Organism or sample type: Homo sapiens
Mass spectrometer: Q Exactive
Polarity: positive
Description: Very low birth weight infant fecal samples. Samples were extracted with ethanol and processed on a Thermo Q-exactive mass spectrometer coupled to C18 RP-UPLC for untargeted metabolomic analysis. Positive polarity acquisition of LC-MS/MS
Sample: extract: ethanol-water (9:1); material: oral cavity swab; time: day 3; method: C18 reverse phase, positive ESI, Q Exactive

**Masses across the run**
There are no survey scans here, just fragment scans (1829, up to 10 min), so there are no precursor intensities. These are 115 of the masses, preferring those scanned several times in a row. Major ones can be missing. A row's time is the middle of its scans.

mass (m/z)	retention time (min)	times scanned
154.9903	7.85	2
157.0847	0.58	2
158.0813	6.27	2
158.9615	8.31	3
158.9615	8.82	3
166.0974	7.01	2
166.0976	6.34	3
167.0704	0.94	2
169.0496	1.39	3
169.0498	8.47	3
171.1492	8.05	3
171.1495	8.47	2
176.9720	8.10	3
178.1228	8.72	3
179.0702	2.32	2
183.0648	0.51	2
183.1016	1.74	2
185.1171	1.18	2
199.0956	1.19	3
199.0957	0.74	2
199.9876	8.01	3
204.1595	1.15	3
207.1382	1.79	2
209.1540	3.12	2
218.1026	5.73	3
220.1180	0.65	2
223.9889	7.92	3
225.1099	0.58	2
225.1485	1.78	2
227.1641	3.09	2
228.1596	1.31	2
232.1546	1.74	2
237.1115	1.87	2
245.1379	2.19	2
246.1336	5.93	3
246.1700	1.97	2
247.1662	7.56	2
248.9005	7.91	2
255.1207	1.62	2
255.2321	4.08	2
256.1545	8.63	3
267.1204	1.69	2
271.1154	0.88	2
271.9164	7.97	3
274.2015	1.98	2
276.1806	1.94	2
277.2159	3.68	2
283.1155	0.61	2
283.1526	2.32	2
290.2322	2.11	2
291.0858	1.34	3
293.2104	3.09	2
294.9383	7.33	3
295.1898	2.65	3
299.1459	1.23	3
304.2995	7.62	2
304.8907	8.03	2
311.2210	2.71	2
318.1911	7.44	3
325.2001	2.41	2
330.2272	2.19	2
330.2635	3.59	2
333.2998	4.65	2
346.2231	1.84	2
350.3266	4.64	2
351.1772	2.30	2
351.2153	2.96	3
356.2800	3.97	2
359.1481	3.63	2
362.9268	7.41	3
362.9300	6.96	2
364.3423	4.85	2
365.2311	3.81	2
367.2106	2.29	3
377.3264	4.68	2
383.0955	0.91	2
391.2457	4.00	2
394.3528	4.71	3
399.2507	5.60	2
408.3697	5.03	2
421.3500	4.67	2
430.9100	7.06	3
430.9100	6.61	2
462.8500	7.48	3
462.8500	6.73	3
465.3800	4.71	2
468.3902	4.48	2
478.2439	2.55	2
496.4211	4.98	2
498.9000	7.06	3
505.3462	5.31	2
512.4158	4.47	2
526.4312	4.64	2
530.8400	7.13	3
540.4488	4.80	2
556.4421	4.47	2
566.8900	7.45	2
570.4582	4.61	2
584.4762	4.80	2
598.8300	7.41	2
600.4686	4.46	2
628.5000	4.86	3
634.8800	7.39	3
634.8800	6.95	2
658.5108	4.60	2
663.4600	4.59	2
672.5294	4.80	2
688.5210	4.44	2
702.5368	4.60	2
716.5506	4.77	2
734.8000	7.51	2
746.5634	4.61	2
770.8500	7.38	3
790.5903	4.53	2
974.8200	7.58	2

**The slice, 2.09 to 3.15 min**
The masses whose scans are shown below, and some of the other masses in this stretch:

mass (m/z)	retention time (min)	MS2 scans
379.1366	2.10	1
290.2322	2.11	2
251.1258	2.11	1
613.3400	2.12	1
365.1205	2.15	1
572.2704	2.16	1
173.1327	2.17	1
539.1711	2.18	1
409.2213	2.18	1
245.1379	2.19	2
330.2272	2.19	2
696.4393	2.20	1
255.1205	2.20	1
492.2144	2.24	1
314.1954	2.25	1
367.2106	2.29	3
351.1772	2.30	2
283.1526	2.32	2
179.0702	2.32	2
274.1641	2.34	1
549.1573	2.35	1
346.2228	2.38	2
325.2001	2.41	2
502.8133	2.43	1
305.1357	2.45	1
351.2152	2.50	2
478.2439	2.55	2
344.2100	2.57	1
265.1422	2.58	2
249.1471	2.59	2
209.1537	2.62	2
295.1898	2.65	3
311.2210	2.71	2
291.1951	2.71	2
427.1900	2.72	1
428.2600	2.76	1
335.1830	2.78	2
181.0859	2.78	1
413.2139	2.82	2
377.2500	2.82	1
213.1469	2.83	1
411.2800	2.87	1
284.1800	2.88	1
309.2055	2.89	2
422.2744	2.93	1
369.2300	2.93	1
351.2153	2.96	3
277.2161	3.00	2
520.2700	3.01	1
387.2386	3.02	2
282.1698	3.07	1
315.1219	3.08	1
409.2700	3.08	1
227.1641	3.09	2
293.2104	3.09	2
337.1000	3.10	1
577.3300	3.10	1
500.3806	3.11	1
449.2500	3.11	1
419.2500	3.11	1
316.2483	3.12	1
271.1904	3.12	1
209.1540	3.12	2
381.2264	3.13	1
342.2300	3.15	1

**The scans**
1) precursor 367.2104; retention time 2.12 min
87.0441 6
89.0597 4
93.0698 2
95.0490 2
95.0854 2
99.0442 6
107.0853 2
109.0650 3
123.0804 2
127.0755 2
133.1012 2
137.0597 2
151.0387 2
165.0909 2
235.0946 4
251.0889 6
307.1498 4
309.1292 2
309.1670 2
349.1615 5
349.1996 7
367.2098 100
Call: Likely formula C20H30O6 ([M+H]+, ion C20H31O6+). This scan alone may not settle the call.
Peak formulas, by exact mass: 87.0441 C4H7O2+ | 89.0597 C4H9O2+ | 93.0698 C7H9+ | 95.0490 C6H7O+ | 95.0854 C7H11+ | 99.0442 C5H7O2+ | 107.0853 C8H11+ | 109.0650 C7H9O+ | 123.0804 C8H11O+ | 127.0755 C7H11O2+ | 133.1012 C10H13+ | 137.0597 C8H9O2+ | 151.0387 C8H7O3+ | 165.0909 C10H13O2+ | 349.1996 C20H29O5+ (H2O lost) | 367.2098 C20H31O6+ precursor

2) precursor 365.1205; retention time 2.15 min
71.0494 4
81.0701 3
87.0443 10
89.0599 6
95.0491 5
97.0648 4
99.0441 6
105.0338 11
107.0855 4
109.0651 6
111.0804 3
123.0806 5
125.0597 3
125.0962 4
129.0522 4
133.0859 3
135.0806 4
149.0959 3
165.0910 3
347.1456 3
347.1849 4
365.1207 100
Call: Best ion formula, uncertain: C16H22NaO8+.
Peak formulas, by exact mass: 71.0494 C4H7O+ | 81.0701 C6H9+ | 87.0443 C4H7O2+ | 89.0599 C4H9O2+ | 95.0491 C6H7O+ | 97.0648 C6H9O+ | 99.0441 C5H7O2+ | 105.0338 C7H5O+ | 107.0855 C8H11+ | 109.0651 C7H9O+ | 111.0804 C7H11O+ | 123.0806 C8H11O+ | 125.0597 C7H9O2+ | 125.0962 C8H13O+ | 129.0522 C4H10NaO3+ | 133.0859 C6H13O3+ | 135.0806 C9H11O+ | 149.0959 C10H13O+ | 165.0910 C10H13O2+ | 365.1207 C16H22NaO8+ precursor

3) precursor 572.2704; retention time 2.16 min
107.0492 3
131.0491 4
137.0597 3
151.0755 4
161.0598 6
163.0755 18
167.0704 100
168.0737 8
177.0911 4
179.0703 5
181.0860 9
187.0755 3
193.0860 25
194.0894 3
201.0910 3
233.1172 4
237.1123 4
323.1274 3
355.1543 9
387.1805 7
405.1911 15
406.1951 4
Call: [M+NH4]+ of C27H38O12; a weak lead is Ssioriside, COc1cc(CC(CO)C(COC2OCC(O)C(O)C2O)Cc2cc(OC)c(O)c(OC)c2)cc(OC)c1O or something close to it. Likely class: Lignan glycosides.
Peak formulas, by exact mass: 131.0491 C9H7O+ | 151.0755 C9H11O2+ | 161.0598 C10H9O2+ | 163.0755 C10H11O2+ | 167.0704 C9H11O3+ | 179.0703 C10H11O3+ | 181.0860 C10H13O3+ | 193.0860 C11H13O3+ | 405.1911 C22H29O7+ (C5H13NO5 lost)

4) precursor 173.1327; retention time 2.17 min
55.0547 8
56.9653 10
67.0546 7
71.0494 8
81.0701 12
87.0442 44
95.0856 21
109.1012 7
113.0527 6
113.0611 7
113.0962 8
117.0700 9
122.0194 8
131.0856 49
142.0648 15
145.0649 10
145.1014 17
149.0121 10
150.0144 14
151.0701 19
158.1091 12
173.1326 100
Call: Ion formula C13H17+; adduct and structure open.

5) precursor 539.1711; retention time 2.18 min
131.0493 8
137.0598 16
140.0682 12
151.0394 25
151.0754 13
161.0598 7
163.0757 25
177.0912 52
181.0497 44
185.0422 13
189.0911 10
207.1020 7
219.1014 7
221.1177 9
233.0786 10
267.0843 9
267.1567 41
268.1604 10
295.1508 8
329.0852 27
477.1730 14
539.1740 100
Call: [M+Na]+ of C23H32O13; a weak lead is COc1cc(C=CCO)cc(OC)c1OC1OC(COC(=O)CC(C)(O)CC(=O)O)C(O)C(O)C1O or something close to it.
Peak formulas, by exact mass: 131.0493 C9H7O+ | 137.0598 C8H9O2+ | 151.0394 C8H7O3+ | 151.0754 C9H11O2+ | 161.0598 C10H9O2+ | 163.0757 C10H11O2+ | 177.0912 C11H13O2+ | 181.0497 C9H9O4+ | 185.0422 C6H10NaO5+ | 189.0911 C12H13O2+ | 207.1020 C12H15O3+ | 219.1014 C13H15O3+ | 221.1177 C13H17O3+ | 233.0786 C11H14NaO4+ | 267.0843 C11H16NaO6+ | 267.1567 C13H24NaO4+ | 295.1508 C14H24NaO5+ | 329.0852 C12H18NaO9+ | 477.1730 C22H30NaO10+ (CH2O3 lost) | 539.1740 C23H32NaO13+ precursor
Ranked candidates for C23H32O13 [M+Na]+: COc1cc(C=CCO)cc(OC)c1OC1OC(COC(=O)CC(C)(O)CC(=O)O)C(O)C(O)C1O, p=41% | COC(=O)CCc1ccc(OC)cc1OC1OC(COC(=O)CC(C)(O)CC(=O)O)C(O)C(O)C1O, p=10% | something else, p=49%

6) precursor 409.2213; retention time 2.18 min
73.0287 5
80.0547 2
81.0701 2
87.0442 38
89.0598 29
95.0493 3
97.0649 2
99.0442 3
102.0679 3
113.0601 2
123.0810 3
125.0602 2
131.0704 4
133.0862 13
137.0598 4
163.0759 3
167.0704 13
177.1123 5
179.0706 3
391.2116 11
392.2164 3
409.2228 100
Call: Formula only (level 4): ion C22H33O7+; adduct uncertain.
Peak formulas, by exact mass: 73.0287 C3H5O2+ | 81.0701 C6H9+ | 87.0442 C4H7O2+ | 89.0598 C4H9O2+ | 95.0493 C6H7O+ | 97.0649 C6H9O+ | 99.0442 C5H7O2+ | 113.0601 C6H9O2+ | 123.0810 C8H11O+ | 125.0602 C7H9O2+ | 131.0704 C6H11O3+ | 133.0862 C6H13O3+ | 137.0598 C8H9O2+ | 163.0759 C10H11O2+ | 167.0704 C9H11O3+ | 177.1123 C8H17O4+ | 179.0706 C10H11O3+ | 391.2116 C22H31O6+ (H2O lost) | 409.2228 C22H33O7+ precursor

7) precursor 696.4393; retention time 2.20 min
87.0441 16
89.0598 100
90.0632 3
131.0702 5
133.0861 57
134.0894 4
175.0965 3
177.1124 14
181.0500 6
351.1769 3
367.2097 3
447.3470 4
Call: [M+NH4]+ of C30H62O16, probably HO-PEG15-OH, OCCOCCOCCOCCOCCOCCOCCOCCOCCOCCOCCOCCOCCOCCOCCO. Likely class: Organooxygen compounds.
Peak formulas, by exact mass: 87.0441 C4H7O2+ | 89.0598 C4H9O2+ | 131.0702 C6H11O3+ | 133.0861 C6H13O3+ | 177.1124 C8H17O4+ | 181.0500 C9H9O4+
Ranked candidates for C30H62O16 [M+NH4]+: HO-PEG15-OH, OCCOCCOCCOCCOCCOCCOCCOCCOCCOCCOCCOCCOCCOCCOCCO, p=88% | something else, p=12%

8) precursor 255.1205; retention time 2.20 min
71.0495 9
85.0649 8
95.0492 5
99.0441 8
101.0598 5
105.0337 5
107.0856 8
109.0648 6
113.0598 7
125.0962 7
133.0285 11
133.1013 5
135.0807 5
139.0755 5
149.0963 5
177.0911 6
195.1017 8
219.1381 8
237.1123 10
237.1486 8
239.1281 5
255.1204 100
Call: Likely formula C11H20O5 ([M+Na]+, ion C11H20NaO5+). Another ion of the same compound would help confirm this.
Peak formulas, by exact mass: 71.0495 C4H7O+ (C7H13NaO4 lost) | 85.0649 C5H9O+ (C6H11NaO4 lost) | 95.0492 C6H7O+ | 99.0441 C5H7O2+ (C6H13NaO3 lost) | 101.0598 C5H9O2+ (C6H11NaO3 lost) | 105.0337 C7H5O+ | 107.0856 C8H11+ | 109.0648 C7H9O+ | 113.0598 C6H9O2+ (C5H11NaO3 lost) | 125.0962 C8H13O+ (C3H7NaO4 lost) | 133.1013 C10H13+ | 135.0807 C9H11O+ | 139.0755 C8H11O2+ | 149.0963 C10H13O+ | 177.0911 C11H13O2+ | 195.1017 C11H15O3+ | 255.1204 C11H20NaO5+ precursor

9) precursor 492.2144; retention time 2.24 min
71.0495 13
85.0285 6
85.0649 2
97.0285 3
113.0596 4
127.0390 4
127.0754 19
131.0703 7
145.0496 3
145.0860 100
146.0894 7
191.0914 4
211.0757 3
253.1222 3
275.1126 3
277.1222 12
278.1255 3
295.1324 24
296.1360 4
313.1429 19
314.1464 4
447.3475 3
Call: Low-mass fragments fit 145.0860 C7H13O3+, 131.0703 C6H11O3+, 127.0754 C7H11O2+, 85.0285 C4H5O2+, 71.0495 C4H7O+. No confident formula. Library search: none.

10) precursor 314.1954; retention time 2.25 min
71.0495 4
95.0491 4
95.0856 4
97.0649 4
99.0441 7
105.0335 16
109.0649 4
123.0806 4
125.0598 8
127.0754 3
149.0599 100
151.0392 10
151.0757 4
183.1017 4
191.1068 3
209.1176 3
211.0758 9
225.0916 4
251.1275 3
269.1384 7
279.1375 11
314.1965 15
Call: Best ion formula, uncertain: C16H28NO5+.
Peak formulas, by exact mass: 95.0491 C6H7O+ | 99.0441 C5H7O2+ | 105.0335 C7H5O+ | 109.0649 C7H9O+ | 123.0806 C8H11O+ (C8H17NO4 lost) | 125.0598 C7H9O2+ (C9H19NO3 lost) | 149.0599 C9H9O2+ | 151.0392 C8H7O3+ | 151.0757 C9H11O2+ (C7H17NO3 lost) | 183.1017 C10H15O3+ (C6H13NO2 lost) | 269.1384 C14H21O5+ (C2H7N lost) | 314.1965 C16H28NO5+ precursor

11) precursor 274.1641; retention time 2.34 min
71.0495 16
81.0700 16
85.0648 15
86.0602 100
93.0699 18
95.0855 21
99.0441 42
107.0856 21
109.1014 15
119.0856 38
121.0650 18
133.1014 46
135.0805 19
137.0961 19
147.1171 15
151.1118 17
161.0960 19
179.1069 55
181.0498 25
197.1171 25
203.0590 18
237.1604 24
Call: Best ion formula, uncertain: C13H24NO5+. This scan alone may not settle the call.
Peak formulas, by exact mass: 71.0495 C4H7O+ | 81.0700 C6H9+ (C7H15NO5 lost) | 85.0648 C5H9O+ (C8H15NO4 lost) | 93.0699 C7H9+ (C6H15NO5 lost) | 95.0855 C7H11+ (C6H13NO5 lost) | 99.0441 C5H7O2+ (C8H17NO3 lost) | 107.0856 C8H11+ (C5H13NO5 lost) | 109.1014 C8H13+ (C5H11NO5 lost) | 119.0856 C9H11+ | 121.0650 C8H9O+ | 133.1014 C10H13+ | 135.0805 C9H11O+ | 137.0961 C9H13O+ (C4H11NO4 lost) | 147.1171 C11H15+ | 151.1118 C10H15O+ (C3H9NO4 lost) | 161.0960 C11H13O+ | 179.1069 C11H15O2+ | 197.1171 C11H17O3+ (C2H7NO2 lost)

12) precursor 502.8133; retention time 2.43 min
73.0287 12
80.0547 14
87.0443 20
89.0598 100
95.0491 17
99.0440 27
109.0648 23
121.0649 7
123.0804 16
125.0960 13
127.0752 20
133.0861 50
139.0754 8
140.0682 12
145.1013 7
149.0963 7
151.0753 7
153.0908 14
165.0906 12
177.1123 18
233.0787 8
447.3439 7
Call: Low-mass fragments fit 149.0963 C10H13O+, 145.1013 C11H13+, 133.0861 C6H13O3+, 127.0752 C7H11O2+, 125.0960 C8H13O+, 123.0804 C8H11O+, 121.0649 C8H9O+, 109.0648 C7H9O+, 99.0440 C5H7O2+, 95.0491 C6H7O+, 89.0598 C4H9O2+, 87.0443 C4H7O2+, 73.0287 C3H5O2+. Possible markers: 133.0861 (polyethylene glycol unit), 89.0598 (polyethylene glycol unit). No confident formula. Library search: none.

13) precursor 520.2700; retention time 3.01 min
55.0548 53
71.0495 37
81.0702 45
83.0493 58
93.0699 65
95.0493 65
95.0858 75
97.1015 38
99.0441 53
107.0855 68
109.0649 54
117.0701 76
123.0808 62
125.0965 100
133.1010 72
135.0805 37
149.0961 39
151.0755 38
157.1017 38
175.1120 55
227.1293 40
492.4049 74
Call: Ion formula C26H43NNaO6S+; adduct and structure open. Another ion of the same compound would help confirm this.
Peak formulas, by exact mass: 55.0548 C4H7+ | 71.0495 C4H7O+ | 81.0702 C6H9+ | 83.0493 C5H7O+ | 93.0699 C7H9+ | 95.0493 C6H7O+ | 95.0858 C7H11+ | 97.1015 C7H13+ | 99.0441 C5H7O2+ | 107.0855 C8H11+ | 109.0649 C7H9O+ | 117.0701 C9H9+ | 123.0808 C8H11O+ | 125.0965 C8H13O+ | 133.1010 C10H13+ | 135.0805 C9H11O+ | 149.0961 C10H13O+ | 151.0755 C9H11O2+ | 157.1017 C12H13+ | 175.1120 C12H15O+ | 227.1293 C13H18NNaO+•

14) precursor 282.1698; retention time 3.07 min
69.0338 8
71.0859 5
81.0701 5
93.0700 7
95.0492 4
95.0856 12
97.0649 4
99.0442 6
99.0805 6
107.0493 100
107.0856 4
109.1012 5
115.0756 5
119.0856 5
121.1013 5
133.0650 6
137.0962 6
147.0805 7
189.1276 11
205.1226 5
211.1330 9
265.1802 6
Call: Likely formula C15H20O4 ([M+NH4]+, ion C15H24NO4+).
Peak formulas, by exact mass: 69.0338 C4H5O+ | 71.0859 C5H11+ | 81.0701 C6H9+ | 93.0700 C7H9+ (C8H15NO4 lost) | 95.0492 C6H7O+ (C9H17NO3 lost) | 95.0856 C7H11+ (C8H13NO4 lost) | 97.0649 C6H9O+ (C9H15NO3 lost) | 99.0442 C5H7O2+ (C10H17NO2 lost) | 99.0805 C6H11O+ (C9H13NO3 lost) | 107.0493 C7H7O+ (C8H17NO3 lost) | 107.0856 C8H11+ (C7H13NO4 lost) | 109.1012 C8H13+ (C7H11NO4 lost) | 115.0756 C6H11O2+ (C9H13NO2 lost) | 119.0856 C9H11+ (C6H13NO4 lost) | 121.1013 C9H13+ (C6H11NO4 lost) | 133.0650 C9H9O+ (C6H15NO3 lost) | 137.0962 C9H13O+ (C6H11NO3 lost) | 147.0805 C10H11O+ (C5H13NO3 lost) | 189.1276 C13H17O+ (C2H7NO3 lost) | 205.1226 C13H17O2+ (C2H7NO2 lost) | 211.1330 C12H19O3+ (C3H5NO lost)

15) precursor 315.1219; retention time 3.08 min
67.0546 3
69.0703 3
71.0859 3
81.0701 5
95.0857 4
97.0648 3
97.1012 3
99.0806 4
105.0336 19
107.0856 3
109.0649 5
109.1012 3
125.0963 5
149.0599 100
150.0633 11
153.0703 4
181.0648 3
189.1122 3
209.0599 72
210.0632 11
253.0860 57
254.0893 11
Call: [M+H]+ of C18H18O5; a weak lead is Diethylene glycol dibenzoate, O=C(OCCOCCOC(=O)c1ccccc1)c1ccccc1 or something close to it.
Peak formulas, by exact mass: 81.0701 C6H9+ | 95.0857 C7H11+ | 105.0336 C7H5O+ | 109.0649 C7H9O+ | 125.0963 C8H13O+ (C10H6O4 lost) | 149.0599 C9H9O2+ (C9H10O3 lost) | 209.0599 C14H9O2+ (C4H10O3 lost) | 253.0860 C16H13O3+ (C2H6O2 lost)

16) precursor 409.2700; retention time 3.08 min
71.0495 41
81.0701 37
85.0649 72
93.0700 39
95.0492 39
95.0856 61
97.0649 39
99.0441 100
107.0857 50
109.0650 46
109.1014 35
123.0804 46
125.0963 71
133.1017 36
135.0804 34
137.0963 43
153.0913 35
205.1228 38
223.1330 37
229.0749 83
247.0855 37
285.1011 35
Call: Low-mass fragments fit 137.0963 C9H13O+, 135.0804 C9H11O+, 133.1017 C10H13+, 125.0963 C8H13O+, 123.0804 C8H11O+, 109.1014 C8H13+, 109.0650 C7H9O+, 107.0857 C8H11+, 99.0441 C5H7O2+, 97.0649 C6H9O+, 95.0856 C7H11+, 95.0492 C6H7O+, 93.0700 C7H9+, 85.0649 C5H9O+, 81.0701 C6H9+, 71.0495 C4H7O+. No confident formula. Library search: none.

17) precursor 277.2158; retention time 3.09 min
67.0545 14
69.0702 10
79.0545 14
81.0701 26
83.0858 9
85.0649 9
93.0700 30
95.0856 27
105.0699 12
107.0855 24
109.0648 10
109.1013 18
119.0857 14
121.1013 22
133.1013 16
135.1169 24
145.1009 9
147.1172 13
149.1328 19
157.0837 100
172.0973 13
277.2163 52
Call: Ion formula C18H29O2+; adduct and structure open. Likely class: Fatty Acyls.
Peak formulas, by exact mass: 67.0545 C5H7+ | 69.0702 C5H9+ | 79.0545 C6H7+ (C12H22O2 lost) | 81.0701 C6H9+ (C12H20O2 lost) | 83.0858 C6H11+ (C12H18O2 lost) | 85.0649 C5H9O+ (C13H20O lost) | 93.0700 C7H9+ (C11H20O2 lost) | 95.0856 C7H11+ (C11H18O2 lost) | 105.0699 C8H9+ (C10H20O2 lost) | 107.0855 C8H11+ (C10H18O2 lost) | 109.0648 C7H9O+ (C11H20O lost) | 109.1013 C8H13+ (C10H16O2 lost) | 119.0857 C9H11+ (C9H18O2 lost) | 121.1013 C9H13+ (C9H16O2 lost) | 133.1013 C10H13+ (C8H16O2 lost) | 135.1169 C10H15+ (C8H14O2 lost) | 145.1009 C11H13+ (C7H16O2 lost) | 147.1172 C11H15+ (C7H14O2 lost) | 149.1328 C11H17+ (C7H12O2 lost) | 277.2163 C18H29O2+ precursor

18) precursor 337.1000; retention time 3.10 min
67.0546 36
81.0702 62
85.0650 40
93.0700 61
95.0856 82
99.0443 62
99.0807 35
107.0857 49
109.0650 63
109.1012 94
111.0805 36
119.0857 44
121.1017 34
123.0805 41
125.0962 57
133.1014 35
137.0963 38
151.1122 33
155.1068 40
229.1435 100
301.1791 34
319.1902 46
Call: Low-mass fragments fit 155.1068 C9H15O2+, 137.0963 C9H13O+, 133.1014 C10H13+, 125.0962 C8H13O+, 123.0805 C8H11O+, 121.1017 C9H13+, 119.0857 C9H11+, 111.0805 C7H11O+, 109.1012 C8H13+, 109.0650 C7H9O+, 107.0857 C8H11+, 99.0807 C6H11O+, 99.0443 C5H7O2+, 95.0856 C7H11+, 93.0700 C7H9+, 85.0650 C5H9O+, 81.0702 C6H9+, 67.0546 C5H7+. No confident formula. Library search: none.

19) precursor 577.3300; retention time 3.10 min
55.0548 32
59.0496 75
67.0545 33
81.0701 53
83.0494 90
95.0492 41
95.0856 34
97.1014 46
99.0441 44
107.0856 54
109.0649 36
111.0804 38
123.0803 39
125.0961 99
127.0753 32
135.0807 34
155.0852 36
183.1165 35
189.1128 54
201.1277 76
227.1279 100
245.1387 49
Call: Low-mass fragments fit 155.0852 C12H11+, 135.0807 C9H11O+, 127.0753 C7H11O2+, 125.0961 C8H13O+, 111.0804 C7H11O+, 109.0649 C7H9O+, 107.0856 C8H11+, 99.0441 C5H7O2+, 97.1014 C7H13+, 95.0856 C7H11+, 95.0492 C6H7O+, 83.0494 C5H7O+, 81.0701 C6H9+, 67.0545 C5H7+, 59.0496 C3H7O+, 55.0548 C4H7+. Ranked ion formulas (unconfirmed): C32H50O7P+ 0.21; C39H45O4+ 0.09. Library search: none.

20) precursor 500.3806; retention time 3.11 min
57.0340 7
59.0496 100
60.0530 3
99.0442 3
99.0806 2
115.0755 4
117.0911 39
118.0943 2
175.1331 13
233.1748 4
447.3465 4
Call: [M+NH4]+ of C24H50O9, probably PPG (8), CC(O)COC(C)COC(C)COC(C)COC(C)COC(C)COC(C)COC(C)CO. Likely class: Organooxygen compounds.
Peak formulas, by exact mass: 57.0340 C3H5O+ | 59.0496 C3H7O+ | 117.0911 C6H13O2+ | 175.1331 C9H19O3+ | 233.1748 C12H25O4+
Ranked candidates for C24H50O9 [M+NH4]+: PPG (8), CC(O)COC(C)COC(C)COC(C)COC(C)COC(C)COC(C)COC(C)CO, p=72% | CC(O)COC(C)COC(C)COC(C)COCC(C)OCC(C)OCC(C)OCC(C)O, p=6% | something else, p=22%

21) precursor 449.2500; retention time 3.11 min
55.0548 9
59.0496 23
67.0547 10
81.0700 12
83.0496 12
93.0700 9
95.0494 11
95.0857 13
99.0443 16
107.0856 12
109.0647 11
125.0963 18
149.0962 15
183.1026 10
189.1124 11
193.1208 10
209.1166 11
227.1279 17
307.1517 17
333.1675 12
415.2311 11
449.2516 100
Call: Likely formula C23H38O7 ([M+Na]+, ion C23H38NaO7+). This scan alone may not settle the call.
Peak formulas, by exact mass: 55.0548 C4H7+ | 59.0496 C3H7O+ | 67.0547 C5H7+ | 81.0700 C6H9+ | 83.0496 C5H7O+ | 93.0700 C7H9+ | 95.0494 C6H7O+ | 95.0857 C7H11+ | 99.0443 C5H7O2+ | 107.0856 C8H11+ | 109.0647 C7H9O+ | 125.0963 C8H13O+ | 149.0962 C10H13O+ | 183.1026 C10H15O3+ | 189.1124 C9H17O4+ | 193.1208 C10H18NaO2+ | 209.1166 C12H17O3+ | 227.1279 C12H19O4+ | 307.1517 C15H24NaO5+ (C8H14O2 lost) | 333.1675 C17H26NaO5+ (C6H12O2 lost) | 449.2516 C23H38NaO7+ precursor

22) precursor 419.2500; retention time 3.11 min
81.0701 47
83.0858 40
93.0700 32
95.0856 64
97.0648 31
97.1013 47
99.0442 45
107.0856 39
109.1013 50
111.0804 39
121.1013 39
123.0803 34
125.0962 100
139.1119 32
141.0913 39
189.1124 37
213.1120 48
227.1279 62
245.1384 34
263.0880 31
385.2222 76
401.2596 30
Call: Low-mass fragments fit 141.0913 C8H13O2+, 139.1119 C9H15O+, 125.0962 C8H13O+, 121.1013 C9H13+, 111.0804 C7H11O+, 109.1013 C8H13+, 107.0856 C8H11+, 99.0442 C5H7O2+, 97.1013 C7H13+, 97.0648 C6H9O+, 95.0856 C7H11+, 93.0700 C7H9+, 83.0858 C6H11+, 81.0701 C6H9+. Ranked ion formulas (unconfirmed): C18H35N4O7+ 0.21. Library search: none.

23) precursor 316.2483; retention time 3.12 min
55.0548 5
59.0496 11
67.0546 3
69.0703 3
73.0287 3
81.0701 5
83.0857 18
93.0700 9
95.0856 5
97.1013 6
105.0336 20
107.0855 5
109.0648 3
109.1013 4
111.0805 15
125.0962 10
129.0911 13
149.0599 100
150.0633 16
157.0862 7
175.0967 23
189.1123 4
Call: Ion formula C17H34NO4+; adduct and structure open. This scan alone may not settle the call.
Peak formulas, by exact mass: 55.0548 C4H7+ | 59.0496 C3H7O+ | 81.0701 C6H9+ | 83.0857 C6H11+ | 93.0700 C7H9+ | 95.0856 C7H11+ | 97.1013 C7H13+ | 105.0336 C7H5O+ | 107.0855 C8H11+ | 111.0805 C7H11O+ | 125.0962 C8H13O+ (C9H21NO3 lost) | 129.0911 C7H13O2+ (C10H21NO2 lost) | 149.0599 C9H9O2+ | 157.0862 C8H13O3+ (C9H21NO lost) | 175.0967 C8H15O4+ (C9H19N lost) | 189.1123 C9H17O4+ (C8H17N lost)

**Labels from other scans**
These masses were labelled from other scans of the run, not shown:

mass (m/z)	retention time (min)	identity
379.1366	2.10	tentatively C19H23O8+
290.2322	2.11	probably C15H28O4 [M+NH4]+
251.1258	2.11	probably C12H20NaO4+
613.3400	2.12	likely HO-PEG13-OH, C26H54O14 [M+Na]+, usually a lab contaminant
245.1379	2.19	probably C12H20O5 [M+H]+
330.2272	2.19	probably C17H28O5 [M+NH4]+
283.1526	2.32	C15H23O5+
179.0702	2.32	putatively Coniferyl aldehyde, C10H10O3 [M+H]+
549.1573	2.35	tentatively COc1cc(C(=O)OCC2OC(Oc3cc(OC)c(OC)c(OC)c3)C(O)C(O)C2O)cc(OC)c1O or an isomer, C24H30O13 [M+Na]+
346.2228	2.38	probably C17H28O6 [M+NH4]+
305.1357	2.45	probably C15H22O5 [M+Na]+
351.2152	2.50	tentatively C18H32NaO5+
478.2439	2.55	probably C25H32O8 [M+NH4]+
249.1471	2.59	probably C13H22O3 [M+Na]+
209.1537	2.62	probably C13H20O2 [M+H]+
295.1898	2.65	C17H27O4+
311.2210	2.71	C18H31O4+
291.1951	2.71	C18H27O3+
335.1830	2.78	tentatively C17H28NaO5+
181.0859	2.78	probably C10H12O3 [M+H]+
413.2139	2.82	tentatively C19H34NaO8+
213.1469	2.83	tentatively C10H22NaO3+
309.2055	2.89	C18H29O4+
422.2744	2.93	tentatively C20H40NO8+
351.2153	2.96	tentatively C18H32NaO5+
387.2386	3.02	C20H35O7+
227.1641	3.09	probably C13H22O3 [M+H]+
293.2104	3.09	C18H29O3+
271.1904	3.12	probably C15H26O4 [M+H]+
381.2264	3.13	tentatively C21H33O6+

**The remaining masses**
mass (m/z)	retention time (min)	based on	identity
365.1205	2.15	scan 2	tentatively C16H22NaO8+
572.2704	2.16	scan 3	tentatively Ssioriside or an isomer, C27H38O12 [M+NH4]+
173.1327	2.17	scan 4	probably C13H17+
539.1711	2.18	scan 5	tentatively COc1cc(C=CCO)cc(OC)c1OC1OC(COC(=O)CC(C)(O)CC(=O)O)C(O)C(O)C1O or an isomer, C23H32O13 [M+Na]+
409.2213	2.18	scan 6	C22H33O7+
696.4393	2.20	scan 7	likely HO-PEG15-OH, C30H62O16 [M+NH4]+, usually a lab contaminant
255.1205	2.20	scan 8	probably C11H20O5 [M+Na]+
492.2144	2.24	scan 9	unassigned
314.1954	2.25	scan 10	tentatively C16H28NO5+
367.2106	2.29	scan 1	probably C20H30O6 [M+H]+
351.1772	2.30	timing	probably [M+Na]+ of the molecule that gives 346.2228 (C17H28O6)
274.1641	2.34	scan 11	tentatively C13H24NO5+
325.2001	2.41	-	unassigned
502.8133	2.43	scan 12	unassigned
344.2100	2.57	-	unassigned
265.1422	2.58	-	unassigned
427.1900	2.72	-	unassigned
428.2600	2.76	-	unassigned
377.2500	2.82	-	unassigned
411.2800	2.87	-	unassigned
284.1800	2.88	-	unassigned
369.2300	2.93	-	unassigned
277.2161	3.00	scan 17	C18H29O2+
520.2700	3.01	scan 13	probably C26H43NNaO6S+
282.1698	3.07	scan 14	probably C15H20O4 [M+NH4]+
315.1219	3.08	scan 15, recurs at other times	tentatively Diethylene glycol dibenzoate or an isomer, C18H18O5 [M+H]+, usually a lab contaminant (perhaps background, or a peak's tail)
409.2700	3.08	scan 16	unassigned
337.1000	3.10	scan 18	unassigned
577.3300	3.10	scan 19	unassigned
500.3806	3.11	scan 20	likely PPG (8), C24H50O9 [M+NH4]+, usually a lab contaminant
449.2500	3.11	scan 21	probably C23H38O7 [M+Na]+
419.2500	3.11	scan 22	unassigned
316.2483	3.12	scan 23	probably C17H34NO4+
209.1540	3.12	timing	probably [M+H-H2O]+ of the molecule that gives 227.1641 (C13H22O3)
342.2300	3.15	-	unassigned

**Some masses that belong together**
- At 2.38 min, 2 masses probably come from one molecule, C17H28O6: 346.2228 [M+NH4]+ and 351.1772 [M+Na]+.
- At 3.09 min, 2 masses probably come from one molecule, C13H22O3: 227.1641 [M+H]+ and 209.1540 [M+H-H2O]+.